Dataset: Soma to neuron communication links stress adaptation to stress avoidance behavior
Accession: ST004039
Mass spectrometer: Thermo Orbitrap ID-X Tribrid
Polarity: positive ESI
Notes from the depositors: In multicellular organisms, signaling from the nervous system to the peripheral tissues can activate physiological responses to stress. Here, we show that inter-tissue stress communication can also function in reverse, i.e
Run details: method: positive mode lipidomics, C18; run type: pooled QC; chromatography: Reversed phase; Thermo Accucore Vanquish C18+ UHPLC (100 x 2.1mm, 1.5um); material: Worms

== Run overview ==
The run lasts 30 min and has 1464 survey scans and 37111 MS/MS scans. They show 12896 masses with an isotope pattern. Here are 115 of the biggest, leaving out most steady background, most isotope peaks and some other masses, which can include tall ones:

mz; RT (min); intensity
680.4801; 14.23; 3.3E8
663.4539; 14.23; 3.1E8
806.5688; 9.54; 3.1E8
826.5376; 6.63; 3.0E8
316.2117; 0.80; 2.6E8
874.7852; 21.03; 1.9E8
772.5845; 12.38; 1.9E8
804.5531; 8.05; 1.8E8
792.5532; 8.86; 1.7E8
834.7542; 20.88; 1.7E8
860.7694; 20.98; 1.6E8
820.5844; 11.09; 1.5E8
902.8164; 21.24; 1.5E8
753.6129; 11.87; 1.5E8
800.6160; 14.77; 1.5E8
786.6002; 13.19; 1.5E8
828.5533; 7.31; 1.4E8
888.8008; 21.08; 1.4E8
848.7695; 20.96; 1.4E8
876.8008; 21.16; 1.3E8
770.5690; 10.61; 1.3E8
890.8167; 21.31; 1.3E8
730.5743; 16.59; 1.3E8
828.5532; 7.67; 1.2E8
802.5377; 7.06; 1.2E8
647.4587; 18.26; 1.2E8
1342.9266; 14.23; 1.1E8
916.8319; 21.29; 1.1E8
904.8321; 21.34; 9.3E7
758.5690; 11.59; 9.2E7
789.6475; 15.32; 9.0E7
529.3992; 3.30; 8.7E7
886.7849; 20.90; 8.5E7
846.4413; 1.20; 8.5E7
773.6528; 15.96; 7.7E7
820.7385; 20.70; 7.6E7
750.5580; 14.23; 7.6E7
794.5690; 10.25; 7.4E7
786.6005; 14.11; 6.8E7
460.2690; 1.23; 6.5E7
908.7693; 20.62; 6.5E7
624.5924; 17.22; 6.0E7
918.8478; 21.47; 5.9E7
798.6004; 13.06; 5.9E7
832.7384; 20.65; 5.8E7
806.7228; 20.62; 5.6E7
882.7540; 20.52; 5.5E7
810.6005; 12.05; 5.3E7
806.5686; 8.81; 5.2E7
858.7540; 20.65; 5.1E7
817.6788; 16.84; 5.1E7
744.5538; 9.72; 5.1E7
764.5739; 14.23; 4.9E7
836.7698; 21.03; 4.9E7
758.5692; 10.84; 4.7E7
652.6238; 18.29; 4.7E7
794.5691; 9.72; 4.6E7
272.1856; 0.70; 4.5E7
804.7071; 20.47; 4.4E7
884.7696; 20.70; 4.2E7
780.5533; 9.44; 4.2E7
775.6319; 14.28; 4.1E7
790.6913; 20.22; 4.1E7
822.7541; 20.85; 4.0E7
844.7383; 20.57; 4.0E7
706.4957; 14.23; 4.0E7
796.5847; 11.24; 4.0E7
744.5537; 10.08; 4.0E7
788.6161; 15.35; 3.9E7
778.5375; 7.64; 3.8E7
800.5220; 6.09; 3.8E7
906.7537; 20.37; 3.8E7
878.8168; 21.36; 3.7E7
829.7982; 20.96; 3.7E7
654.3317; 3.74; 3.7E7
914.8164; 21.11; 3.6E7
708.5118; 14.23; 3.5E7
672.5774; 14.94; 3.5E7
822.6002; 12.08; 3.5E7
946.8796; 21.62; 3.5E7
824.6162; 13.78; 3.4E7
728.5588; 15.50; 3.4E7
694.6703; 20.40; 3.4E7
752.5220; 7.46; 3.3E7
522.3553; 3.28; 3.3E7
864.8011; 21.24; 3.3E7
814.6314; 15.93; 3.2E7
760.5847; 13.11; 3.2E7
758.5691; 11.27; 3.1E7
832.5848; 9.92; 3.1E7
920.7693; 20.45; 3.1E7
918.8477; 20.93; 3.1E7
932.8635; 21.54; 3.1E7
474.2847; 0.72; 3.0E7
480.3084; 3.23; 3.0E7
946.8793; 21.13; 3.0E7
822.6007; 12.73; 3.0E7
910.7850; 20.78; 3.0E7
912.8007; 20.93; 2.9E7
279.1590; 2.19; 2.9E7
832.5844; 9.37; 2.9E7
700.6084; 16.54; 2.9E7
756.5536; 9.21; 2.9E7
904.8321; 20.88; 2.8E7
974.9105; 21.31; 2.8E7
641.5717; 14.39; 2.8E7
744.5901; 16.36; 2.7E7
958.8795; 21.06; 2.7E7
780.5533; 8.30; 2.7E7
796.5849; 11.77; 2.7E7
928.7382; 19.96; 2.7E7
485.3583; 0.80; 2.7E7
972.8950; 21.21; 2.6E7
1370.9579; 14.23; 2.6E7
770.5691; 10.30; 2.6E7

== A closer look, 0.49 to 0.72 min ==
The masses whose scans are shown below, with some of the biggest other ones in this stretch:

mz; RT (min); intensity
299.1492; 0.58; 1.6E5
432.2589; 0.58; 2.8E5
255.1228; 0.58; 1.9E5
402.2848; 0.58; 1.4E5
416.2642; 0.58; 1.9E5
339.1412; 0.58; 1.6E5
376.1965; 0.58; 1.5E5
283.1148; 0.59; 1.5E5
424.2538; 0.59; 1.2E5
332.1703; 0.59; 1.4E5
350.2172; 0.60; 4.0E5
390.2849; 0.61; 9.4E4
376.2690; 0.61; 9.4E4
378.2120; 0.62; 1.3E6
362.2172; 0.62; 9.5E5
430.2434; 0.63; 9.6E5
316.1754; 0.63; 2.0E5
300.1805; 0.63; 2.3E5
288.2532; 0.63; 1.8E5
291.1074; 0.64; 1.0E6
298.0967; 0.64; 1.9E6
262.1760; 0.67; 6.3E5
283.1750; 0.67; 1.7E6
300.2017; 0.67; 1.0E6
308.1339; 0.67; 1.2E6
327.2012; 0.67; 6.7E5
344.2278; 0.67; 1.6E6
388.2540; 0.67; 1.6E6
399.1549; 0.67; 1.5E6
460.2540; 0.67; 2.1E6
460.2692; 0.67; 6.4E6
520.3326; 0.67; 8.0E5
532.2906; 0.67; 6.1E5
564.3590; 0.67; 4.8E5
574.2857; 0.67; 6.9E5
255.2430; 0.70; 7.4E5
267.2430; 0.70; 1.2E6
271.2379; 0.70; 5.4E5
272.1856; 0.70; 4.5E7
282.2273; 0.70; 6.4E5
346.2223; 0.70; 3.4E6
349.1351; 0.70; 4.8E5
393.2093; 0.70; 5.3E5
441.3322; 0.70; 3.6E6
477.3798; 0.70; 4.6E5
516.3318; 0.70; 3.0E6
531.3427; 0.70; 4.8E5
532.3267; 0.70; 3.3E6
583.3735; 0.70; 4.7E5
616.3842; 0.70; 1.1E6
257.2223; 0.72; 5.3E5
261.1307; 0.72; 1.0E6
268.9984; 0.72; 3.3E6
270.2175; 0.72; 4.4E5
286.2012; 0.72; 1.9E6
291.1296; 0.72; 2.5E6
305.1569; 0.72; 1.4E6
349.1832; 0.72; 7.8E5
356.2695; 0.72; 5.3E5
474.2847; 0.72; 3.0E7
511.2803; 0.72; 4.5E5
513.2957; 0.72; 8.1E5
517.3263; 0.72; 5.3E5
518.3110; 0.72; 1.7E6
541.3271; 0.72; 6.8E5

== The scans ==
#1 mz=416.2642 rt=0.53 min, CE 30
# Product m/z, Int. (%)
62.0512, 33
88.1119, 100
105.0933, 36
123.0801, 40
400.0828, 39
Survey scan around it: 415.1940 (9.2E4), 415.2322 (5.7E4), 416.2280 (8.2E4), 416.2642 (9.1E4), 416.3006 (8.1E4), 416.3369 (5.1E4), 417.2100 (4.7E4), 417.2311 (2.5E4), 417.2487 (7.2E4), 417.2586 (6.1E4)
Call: Ion formula probably C21H38NO7+. This ion alone may not settle the call. The spectrum may be mixed.
Peak assignments: 88.1119 = C5H14N+; 123.0801 = C8H11O+

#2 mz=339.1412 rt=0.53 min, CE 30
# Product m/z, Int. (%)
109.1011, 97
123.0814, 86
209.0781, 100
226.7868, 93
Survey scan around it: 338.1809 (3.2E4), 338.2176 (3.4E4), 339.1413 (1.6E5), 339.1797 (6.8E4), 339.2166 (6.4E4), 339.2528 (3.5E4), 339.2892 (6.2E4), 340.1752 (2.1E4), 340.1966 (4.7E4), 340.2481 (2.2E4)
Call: The ion is C15H24NaO7+. This ion alone may not settle the call.
Peak assignments: 109.1011 = C8H13+; 209.0781 = C9H14NaO4+

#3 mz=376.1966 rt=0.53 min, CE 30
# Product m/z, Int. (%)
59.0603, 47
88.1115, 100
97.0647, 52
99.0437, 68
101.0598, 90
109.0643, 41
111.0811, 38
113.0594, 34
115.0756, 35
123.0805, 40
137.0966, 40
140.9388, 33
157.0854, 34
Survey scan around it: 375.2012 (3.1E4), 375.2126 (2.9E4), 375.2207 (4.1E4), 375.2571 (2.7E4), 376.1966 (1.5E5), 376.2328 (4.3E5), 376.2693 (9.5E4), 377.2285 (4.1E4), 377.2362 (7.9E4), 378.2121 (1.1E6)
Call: Ion formula probably C17H30NO8+. The spectrum may be mixed.
Peak assignments: 97.0647 = C6H9O+; 99.0437 = C5H7O2+; 101.0598 = C5H9O2+; 109.0643 = C7H9O+; 111.0811 = C7H11O+; 113.0594 = C6H9O2+; 115.0756 = C6H11O2+; 123.0805 = C8H11O+; 137.0966 = C9H13O+; 157.0854 = C8H13O3+

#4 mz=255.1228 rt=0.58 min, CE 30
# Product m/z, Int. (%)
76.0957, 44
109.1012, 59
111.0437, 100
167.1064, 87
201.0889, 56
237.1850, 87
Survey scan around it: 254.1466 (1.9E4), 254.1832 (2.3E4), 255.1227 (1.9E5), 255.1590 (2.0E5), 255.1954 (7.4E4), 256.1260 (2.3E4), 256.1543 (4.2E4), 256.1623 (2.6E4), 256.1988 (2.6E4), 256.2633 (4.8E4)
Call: The ion is C13H19O5+. This ion alone may not settle the call.
Peak assignments: 109.1012 = C8H13+; 111.0437 = C6H7O2+; 167.1064 = C10H15O2+ (C3H4O3 lost)

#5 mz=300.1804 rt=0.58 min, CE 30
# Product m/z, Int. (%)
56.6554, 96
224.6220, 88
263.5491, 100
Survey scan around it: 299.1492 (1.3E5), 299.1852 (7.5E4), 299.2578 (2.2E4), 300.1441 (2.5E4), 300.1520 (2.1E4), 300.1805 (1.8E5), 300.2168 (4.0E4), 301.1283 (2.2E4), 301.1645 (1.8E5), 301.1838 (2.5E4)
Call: Ion formula probably C15H26NO5+. This scan alone may not settle the call. Much of the strong signal is not assigned to this ion.

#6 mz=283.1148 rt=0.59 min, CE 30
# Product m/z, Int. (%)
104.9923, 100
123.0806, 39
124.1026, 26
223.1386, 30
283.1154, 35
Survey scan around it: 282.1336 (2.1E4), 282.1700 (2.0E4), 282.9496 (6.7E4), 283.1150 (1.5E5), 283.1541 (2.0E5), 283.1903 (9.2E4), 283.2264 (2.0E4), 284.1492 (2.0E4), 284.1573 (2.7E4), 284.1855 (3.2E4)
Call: Ion formula probably C12H20NaO6+. This ion alone may not settle the call. Much of the strong signal is not assigned to this ion. The spectrum may be mixed.

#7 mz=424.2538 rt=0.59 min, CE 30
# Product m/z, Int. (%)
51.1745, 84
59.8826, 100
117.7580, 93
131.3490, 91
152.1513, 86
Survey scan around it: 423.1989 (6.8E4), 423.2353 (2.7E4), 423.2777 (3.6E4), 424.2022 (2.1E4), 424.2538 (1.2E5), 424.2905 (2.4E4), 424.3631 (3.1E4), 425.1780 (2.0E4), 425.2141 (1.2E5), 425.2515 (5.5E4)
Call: Ion formula probably C19H38NO9+. This ion alone may not settle the call. Much of the strong signal is not assigned to this ion.

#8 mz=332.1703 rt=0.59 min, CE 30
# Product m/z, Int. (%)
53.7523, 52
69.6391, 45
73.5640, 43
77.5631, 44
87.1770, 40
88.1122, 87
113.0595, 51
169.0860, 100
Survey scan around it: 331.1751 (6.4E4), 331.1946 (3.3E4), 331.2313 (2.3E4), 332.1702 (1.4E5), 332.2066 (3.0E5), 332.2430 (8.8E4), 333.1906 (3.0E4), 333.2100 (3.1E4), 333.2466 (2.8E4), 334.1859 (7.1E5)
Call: Ion formula probably C15H26NO7+. The spectrum may be mixed.
Peak assignments: 88.1122 = C5H14N+; 113.0595 = C6H9O2+; 169.0860 = C9H13O3+

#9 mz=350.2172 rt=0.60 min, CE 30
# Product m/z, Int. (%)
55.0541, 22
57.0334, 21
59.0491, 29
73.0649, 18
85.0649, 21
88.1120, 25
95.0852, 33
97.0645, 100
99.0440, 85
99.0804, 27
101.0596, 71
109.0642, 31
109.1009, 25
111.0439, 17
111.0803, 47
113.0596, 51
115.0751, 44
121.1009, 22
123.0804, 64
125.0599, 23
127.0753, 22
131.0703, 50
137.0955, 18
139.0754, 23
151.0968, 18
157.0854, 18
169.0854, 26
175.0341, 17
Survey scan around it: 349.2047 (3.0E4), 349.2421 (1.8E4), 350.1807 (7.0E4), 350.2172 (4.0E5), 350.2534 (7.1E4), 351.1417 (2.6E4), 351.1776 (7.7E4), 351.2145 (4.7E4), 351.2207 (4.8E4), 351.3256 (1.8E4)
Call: The ion is C16H32NO7+.
Peak assignments: 55.0541 = C4H7+; 57.0334 = C3H5O+; 59.0491 = C3H7O+; 73.0649 = C4H9O+; 85.0649 = C5H9O+; 95.0852 = C7H11+; 97.0645 = C6H9O+; 99.0440 = C5H7O2+; 99.0804 = C6H11O+; 101.0596 = C5H9O2+; 109.0642 = C7H9O+; 109.1009 = C8H13+; 111.0439 = C6H7O2+; 111.0803 = C7H11O+; 113.0596 = C6H9O2+; 115.0751 = C6H11O2+; 121.1009 = C9H13+; 123.0804 = C8H11O+; 125.0599 = C7H9O2+; 127.0753 = C7H11O2+; 131.0703 = C6H11O3+; 137.0955 = C9H13O+; 139.0754 = C8H11O2+; 151.0968 = C6H15O4+; 157.0854 = C8H13O3+; 169.0854 = C9H13O3+

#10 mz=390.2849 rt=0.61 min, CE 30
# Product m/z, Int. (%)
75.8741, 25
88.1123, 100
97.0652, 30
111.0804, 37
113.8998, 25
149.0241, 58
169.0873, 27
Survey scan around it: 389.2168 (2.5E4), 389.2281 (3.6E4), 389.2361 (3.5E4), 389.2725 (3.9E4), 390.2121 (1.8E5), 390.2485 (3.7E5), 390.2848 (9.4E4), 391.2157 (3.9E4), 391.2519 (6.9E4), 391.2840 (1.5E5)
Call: Ion formula probably C20H40NO6+. This scan alone may not settle the call. The spectrum may be mixed.
Peak assignments: 88.1123 = C5H14N+; 97.0652 = C6H9O+; 111.0804 = C7H11O+; 169.0873 = C12H11N+•

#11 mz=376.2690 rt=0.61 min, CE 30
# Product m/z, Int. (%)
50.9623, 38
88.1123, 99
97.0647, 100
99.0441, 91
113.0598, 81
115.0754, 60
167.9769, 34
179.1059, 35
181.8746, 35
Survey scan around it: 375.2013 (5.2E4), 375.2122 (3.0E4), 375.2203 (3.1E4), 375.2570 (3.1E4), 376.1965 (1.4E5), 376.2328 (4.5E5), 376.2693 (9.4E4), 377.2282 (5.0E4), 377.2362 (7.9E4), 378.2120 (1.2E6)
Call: Ion formula probably C19H38NO6+. The spectrum may be mixed.
Peak assignments: 88.1123 = C5H14N+; 97.0647 = C6H9O+; 99.0441 = C5H7O2+; 113.0598 = C6H9O2+; 115.0754 = C6H11O2+; 179.1059 = C11H15O2+

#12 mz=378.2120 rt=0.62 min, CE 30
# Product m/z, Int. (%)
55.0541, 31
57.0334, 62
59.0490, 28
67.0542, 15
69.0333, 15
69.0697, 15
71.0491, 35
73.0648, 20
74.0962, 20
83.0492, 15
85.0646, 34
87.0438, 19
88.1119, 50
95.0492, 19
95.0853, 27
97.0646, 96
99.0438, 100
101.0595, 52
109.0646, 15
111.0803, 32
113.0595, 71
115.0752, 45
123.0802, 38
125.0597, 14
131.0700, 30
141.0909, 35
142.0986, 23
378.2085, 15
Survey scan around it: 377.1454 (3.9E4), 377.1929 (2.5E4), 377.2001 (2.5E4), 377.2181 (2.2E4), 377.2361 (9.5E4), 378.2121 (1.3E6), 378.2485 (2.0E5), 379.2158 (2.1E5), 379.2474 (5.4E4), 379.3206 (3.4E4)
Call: Ion formula probably C17H32NO8+.
Peak assignments: 55.0541 = C4H7+; 57.0334 = C3H5O+; 59.0490 = C3H7O+; 67.0542 = C5H7+; 69.0333 = C4H5O+; 69.0697 = C5H9+; 71.0491 = C4H7O+; 73.0648 = C4H9O+; 74.0962 = C4H12N+; 83.0492 = C5H7O+; 85.0646 = C5H9O+; 87.0438 = C4H7O2+; 88.1119 = C5H14N+; 95.0492 = C6H7O+; 95.0853 = C7H11+; 97.0646 = C6H9O+; 99.0438 = C5H7O2+; 101.0595 = C5H9O2+; 109.0646 = C7H9O+; 111.0803 = C7H11O+; 113.0595 = C6H9O2+; 115.0752 = C6H11O2+; 123.0802 = C8H11O+; 125.0597 = C7H9O2+; 131.0700 = C6H11O3+; 141.0909 = C8H13O2+; 378.2085 = precursor

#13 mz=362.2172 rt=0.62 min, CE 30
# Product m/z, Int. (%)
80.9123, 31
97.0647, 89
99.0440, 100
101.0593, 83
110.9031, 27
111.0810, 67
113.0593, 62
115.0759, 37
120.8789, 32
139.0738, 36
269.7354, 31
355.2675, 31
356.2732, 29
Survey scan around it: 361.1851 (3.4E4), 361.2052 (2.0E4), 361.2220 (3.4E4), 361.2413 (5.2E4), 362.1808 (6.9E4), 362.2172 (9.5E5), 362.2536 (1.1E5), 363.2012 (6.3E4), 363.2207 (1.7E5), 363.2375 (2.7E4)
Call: The ion is C17H32NO7+.
Possible structures for C17H28O7 [M+NH4]+ (probability): [6-oxo-6-(2-prop-2-enoyloxyethoxy)hexyl] 6-hydroxyhexanoate, C=CC(=O)OCCOC(=O)CCCCCOC(=O)CCCCCO, p=0.11; C=CC(=O)OCCCOC(C1COC(C)(C)O1)C1COC(C)(C)O1, p=0.04; none of these, p=0.85
Peak assignments: 97.0647 = C6H9O+; 99.0440 = C5H7O2+; 101.0593 = C5H9O2+; 111.0810 = C7H11O+; 113.0593 = C6H9O2+; 115.0759 = C6H11O2+

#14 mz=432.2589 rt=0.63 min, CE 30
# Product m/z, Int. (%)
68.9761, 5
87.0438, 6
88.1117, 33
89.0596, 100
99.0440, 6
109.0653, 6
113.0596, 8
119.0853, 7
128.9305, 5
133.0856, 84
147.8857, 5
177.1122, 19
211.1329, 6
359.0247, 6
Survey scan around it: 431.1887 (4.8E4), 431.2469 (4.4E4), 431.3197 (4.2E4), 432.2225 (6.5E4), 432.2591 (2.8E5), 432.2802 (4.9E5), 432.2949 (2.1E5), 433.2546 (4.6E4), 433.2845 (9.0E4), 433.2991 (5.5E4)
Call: Ion formula probably C21H38NO8+. This spectrum alone may not be enough to confirm it. The spectrum may be mixed.
Peak assignments: 87.0438 = C4H7O2+; 89.0596 = C4H9O2+; 99.0440 = C5H7O2+; 109.0653 = C7H9O+; 113.0596 = C6H9O2+; 119.0853 = C9H11+; 133.0856 = C6H13O3+; 177.1122 = C8H17O4+; 211.1329 = C12H19O3+

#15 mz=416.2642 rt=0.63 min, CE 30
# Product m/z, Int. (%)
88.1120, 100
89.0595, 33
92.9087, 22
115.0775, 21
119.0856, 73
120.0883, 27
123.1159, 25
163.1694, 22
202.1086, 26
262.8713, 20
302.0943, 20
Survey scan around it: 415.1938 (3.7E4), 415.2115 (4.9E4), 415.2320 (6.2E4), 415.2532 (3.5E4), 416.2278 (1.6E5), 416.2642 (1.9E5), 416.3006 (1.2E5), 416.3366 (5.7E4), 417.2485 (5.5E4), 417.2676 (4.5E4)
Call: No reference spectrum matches. Tentative formulas, best first: C21H38NO7+ 0.41. Fragments with one fitting formula: 119.0856 C9H11+, 89.0595 C4H9O2+, 88.1120 C5H14N+. Commonly read as 89.0595 (polyethylene glycol unit), though other structures fit. The spectrum may be mixed.

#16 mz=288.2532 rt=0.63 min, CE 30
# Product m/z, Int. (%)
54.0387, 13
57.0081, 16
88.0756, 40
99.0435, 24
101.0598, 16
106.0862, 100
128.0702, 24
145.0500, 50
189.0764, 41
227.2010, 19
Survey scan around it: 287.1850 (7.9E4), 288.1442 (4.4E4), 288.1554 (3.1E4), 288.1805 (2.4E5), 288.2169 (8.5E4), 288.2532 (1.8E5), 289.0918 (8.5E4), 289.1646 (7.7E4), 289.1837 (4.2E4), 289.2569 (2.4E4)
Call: [M+H]+ of C16H33NO3; a weak lead is Lauryl diethanolamide, CCCCCCCCCCCC(=O)N(CCO)CCO or something close to it. The spectrum may be mixed.
Peak assignments: 88.0756 = C4H10NO+; 99.0435 = C5H7O2+; 101.0598 = C5H9O2+; 106.0862 = C4H12NO2+; 128.0702 = C6H10NO2+; 227.2010 = C14H27O2+ (C2H7NO lost)

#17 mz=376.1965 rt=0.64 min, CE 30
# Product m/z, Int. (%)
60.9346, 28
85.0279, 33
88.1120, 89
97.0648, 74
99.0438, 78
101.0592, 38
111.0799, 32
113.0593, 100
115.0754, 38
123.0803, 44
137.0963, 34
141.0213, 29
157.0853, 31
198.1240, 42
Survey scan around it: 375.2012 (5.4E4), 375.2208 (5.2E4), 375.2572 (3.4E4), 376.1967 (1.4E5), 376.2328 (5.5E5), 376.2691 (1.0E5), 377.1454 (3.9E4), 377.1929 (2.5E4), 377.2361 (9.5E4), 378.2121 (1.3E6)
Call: Ion formula probably C17H30NO8+. The spectrum may be mixed.
Peak assignments: 85.0279 = C4H5O2+; 97.0648 = C6H9O+; 99.0438 = C5H7O2+; 101.0592 = C5H9O2+; 111.0799 = C7H11O+; 113.0593 = C6H9O2+; 115.0754 = C6H11O2+; 123.0803 = C8H11O+; 137.0963 = C9H13O+; 157.0853 = C8H13O3+

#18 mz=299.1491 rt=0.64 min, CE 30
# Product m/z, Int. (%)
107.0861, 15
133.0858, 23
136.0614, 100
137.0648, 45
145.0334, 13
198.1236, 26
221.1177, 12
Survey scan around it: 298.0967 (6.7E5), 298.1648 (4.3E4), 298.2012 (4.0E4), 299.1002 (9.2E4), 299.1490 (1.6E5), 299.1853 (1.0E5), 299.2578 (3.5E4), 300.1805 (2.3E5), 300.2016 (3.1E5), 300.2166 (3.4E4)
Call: Ion formula probably C15H23O6+. This ion alone may not settle the call. Much of the strong signal is not assigned to this ion. The spectrum may be mixed.

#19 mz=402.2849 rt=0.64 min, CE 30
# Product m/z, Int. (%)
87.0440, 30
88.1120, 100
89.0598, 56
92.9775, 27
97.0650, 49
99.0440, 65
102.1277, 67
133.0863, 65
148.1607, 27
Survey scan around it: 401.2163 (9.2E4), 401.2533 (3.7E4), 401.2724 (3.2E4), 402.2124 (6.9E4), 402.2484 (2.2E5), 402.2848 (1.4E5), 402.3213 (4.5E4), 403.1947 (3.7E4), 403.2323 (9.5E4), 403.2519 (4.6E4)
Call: Ion formula probably C21H40NO6+. The spectrum may be mixed.
Peak assignments: 87.0440 = C4H7O2+; 88.1120 = C5H14N+; 97.0650 = C6H9O+; 99.0440 = C5H7O2+; 102.1277 = C6H16N+

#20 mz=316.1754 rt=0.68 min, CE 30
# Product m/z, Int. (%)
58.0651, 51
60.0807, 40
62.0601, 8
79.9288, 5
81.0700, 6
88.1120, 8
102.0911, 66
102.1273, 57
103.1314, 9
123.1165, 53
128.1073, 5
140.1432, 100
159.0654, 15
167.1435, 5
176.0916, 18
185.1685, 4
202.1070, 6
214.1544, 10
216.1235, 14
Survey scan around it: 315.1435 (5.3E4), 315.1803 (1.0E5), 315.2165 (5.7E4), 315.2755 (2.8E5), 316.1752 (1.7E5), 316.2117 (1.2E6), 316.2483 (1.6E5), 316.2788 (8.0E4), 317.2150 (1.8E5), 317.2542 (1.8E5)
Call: Ion formula probably C15H26NO6+. The spectrum may be mixed.
Peak assignments: 58.0651 = C3H8N+; 60.0807 = C3H10N+; 62.0601 = C2H8NO+; 81.0700 = C6H9+; 88.1120 = C5H14N+; 102.0911 = C5H12NO+; 102.1273 = C6H16N+; 123.1165 = C9H15+; 128.1073 = C7H14NO+; 140.1432 = C9H18N+; 159.0654 = C7H11O4+; 167.1435 = C11H19O+; 176.0916 = C7H14NO4+; 202.1070 = C9H16NO4+; 216.1235 = C10H18NO4+

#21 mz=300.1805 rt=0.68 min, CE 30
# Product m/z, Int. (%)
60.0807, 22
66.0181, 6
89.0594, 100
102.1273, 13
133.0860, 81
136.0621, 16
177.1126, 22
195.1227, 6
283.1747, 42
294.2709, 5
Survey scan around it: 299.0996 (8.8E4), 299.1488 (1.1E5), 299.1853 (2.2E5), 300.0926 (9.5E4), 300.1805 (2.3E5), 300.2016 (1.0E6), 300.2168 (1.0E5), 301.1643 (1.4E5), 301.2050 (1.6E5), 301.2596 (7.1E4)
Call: The ion is C15H26NO5+.
Peak assignments: 60.0807 = C3H10N+; 89.0594 = C4H9O2+; 102.1273 = C6H16N+; 133.0860 = C6H13O3+; 177.1126 = C8H17O4+; 195.1227 = C8H19O5+

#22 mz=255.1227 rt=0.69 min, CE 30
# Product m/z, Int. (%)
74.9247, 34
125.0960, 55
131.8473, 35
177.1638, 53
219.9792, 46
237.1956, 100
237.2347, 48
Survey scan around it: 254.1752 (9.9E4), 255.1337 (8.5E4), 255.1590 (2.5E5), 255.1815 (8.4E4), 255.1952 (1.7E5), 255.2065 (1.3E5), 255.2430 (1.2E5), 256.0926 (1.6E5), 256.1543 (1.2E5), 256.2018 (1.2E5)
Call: Ion formula probably C13H19O5+. This ion alone may not settle the call.

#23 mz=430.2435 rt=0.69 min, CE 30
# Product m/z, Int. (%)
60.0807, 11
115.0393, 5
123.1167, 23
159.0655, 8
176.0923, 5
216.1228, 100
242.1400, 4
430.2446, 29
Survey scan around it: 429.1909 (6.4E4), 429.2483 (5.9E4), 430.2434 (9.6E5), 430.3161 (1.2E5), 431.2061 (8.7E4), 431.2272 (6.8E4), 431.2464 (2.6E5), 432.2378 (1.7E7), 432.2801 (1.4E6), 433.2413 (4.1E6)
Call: [M+H]+ of C21H35NO8, probably COC(=O)CCC(=O)OCCN1C(C)(C)CC(OC(=O)CCC(=O)OC)CC1(C)C. Class: Carboxylic acids and derivatives.
Possible structures for C21H35NO8 [M+H]+ (probability): COC(=O)CCC(=O)OCCN1C(C)(C)CC(OC(=O)CCC(=O)OC)CC1(C)C, p=0.76; none of these, p=0.24
Peak assignments: 60.0807 = C3H10N+; 115.0393 = C5H7O3+ from *C(=O)CCC(=O)OC; 123.1167 = C9H15+; 159.0655 = C7H11O4+ from *CCOC(=O)CCC(=O)OC; 176.0923 = C7H14NO4+; 216.1228 = C10H18NO4+; 430.2446 = precursor

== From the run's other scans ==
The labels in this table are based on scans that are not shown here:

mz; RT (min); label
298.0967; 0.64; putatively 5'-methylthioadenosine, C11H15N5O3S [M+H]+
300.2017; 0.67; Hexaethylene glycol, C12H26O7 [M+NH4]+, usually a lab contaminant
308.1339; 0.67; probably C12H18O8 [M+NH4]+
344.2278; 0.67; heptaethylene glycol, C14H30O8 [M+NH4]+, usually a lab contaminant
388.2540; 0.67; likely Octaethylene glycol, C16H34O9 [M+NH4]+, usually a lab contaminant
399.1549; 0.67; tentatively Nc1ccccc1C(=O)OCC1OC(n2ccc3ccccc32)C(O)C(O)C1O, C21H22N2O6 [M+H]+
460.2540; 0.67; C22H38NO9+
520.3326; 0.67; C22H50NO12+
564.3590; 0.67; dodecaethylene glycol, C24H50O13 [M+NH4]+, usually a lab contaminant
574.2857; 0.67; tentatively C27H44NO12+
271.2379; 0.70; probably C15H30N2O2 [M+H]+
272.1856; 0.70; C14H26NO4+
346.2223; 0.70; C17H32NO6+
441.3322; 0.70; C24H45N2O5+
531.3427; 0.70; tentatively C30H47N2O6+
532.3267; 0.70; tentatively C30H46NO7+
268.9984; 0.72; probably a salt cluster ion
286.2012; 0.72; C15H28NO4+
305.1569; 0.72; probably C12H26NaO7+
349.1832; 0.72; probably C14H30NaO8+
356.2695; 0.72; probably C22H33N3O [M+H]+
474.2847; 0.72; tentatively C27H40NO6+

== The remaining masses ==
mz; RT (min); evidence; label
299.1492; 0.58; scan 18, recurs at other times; tentatively C15H23O6+ (the spectrum may be mixed) (perhaps background, or a peak's tail)
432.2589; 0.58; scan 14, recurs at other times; tentatively C21H38NO8+ (the spectrum may be mixed) (perhaps background, or a peak's tail)
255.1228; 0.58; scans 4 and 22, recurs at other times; probably C13H19O5+ (perhaps background, or a peak's tail)
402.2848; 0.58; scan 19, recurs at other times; tentatively C21H40NO6+ (the spectrum may be mixed) (perhaps background, or a peak's tail)
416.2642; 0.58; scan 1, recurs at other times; tentatively C21H38NO7+ (the spectrum may be mixed) (perhaps background, or a peak's tail)
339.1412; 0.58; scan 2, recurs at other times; probably C15H24NaO7+ (perhaps background, or a peak's tail)
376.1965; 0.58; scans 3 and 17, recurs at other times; tentatively C17H30NO8+ (the spectrum may be mixed) (perhaps background, or a peak's tail)
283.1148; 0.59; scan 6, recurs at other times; tentatively C12H20NaO6+ (the spectrum may be mixed) (perhaps background, or a peak's tail)
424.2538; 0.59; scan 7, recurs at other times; tentatively C19H38NO9+ (the spectrum may be mixed) (perhaps background, or a peak's tail)
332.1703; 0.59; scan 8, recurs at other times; tentatively C15H26NO7+ (the spectrum may be mixed) (perhaps background, or a peak's tail)
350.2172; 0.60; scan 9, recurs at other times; C16H32NO7+ (perhaps background, or a peak's tail)
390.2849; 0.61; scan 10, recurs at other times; tentatively C20H40NO6+ (the spectrum may be mixed) (perhaps background, or a peak's tail)
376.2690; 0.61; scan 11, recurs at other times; tentatively C19H38NO6+ (the spectrum may be mixed) (perhaps background, or a peak's tail)
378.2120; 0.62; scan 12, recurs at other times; tentatively C17H32NO8+ (perhaps background, or a peak's tail)
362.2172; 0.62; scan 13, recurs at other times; C17H32NO7+ (perhaps background, or a peak's tail)
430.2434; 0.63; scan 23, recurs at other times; likely COC(=O)CCC(=O)OCCN1C(C)(C)CC(OC(=O)CCC(=O)OC)CC1(C)C, C21H35NO8 [M+H]+, usually a lab contaminant (perhaps background, or a peak's tail)
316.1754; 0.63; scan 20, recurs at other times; tentatively C15H26NO6+ (the spectrum may be mixed) (perhaps background, or a peak's tail)
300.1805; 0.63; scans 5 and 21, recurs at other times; tentatively C15H26NO5+ (the spectrum may be mixed) (perhaps background, or a peak's tail)
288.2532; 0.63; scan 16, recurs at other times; tentatively Lauryl diethanolamide or an isomer, C16H33NO3 [M+H]+ (the spectrum may be mixed), usually a lab contaminant (perhaps background, or a peak's tail)
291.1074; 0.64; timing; probably [M+H]+ of the molecule that gives 308.1339 (C12H18O8)
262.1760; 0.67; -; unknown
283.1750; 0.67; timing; probably [M+H]+ of the molecule that gives 300.2017 (Hexaethylene glycol), usually a lab contaminant
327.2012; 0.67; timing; probably [M+H]+ of the molecule that gives 344.2278 (heptaethylene glycol), usually a lab contaminant
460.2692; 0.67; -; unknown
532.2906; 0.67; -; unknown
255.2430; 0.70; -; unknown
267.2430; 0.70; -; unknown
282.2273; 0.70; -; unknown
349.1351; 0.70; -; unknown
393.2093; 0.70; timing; probably [M+Na]+ of the molecule that gives 388.2540 (likely Octaethylene glycol), usually a lab contaminant
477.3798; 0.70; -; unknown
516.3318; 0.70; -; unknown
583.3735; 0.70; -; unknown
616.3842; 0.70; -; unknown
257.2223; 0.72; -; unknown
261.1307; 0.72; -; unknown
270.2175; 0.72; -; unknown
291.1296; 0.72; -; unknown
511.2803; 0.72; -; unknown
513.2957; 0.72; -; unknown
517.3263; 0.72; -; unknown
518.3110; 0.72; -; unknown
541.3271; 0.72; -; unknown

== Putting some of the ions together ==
- At 0.67 min, 2 masses probably come from one molecule, heptaethylene glycol (C14H30O8), usually a lab contaminant: 344.2278 [M+NH4]+ and 327.2012 [M+H]+.
- At 0.67 min, 2 masses probably come from one molecule, likely Octaethylene glycol (C16H34O9), usually a lab contaminant: 388.2540 [M+NH4]+ and 393.2093 [M+Na]+.
- At 0.67 min, 2 masses probably come from one molecule, Hexaethylene glycol (C12H26O7), usually a lab contaminant: 300.2017 [M+NH4]+ and 283.1750 [M+H]+.
- At 0.67 min, 2 masses probably come from one molecule, C12H18O8: 308.1339 [M+NH4]+ and 291.1074 [M+H]+.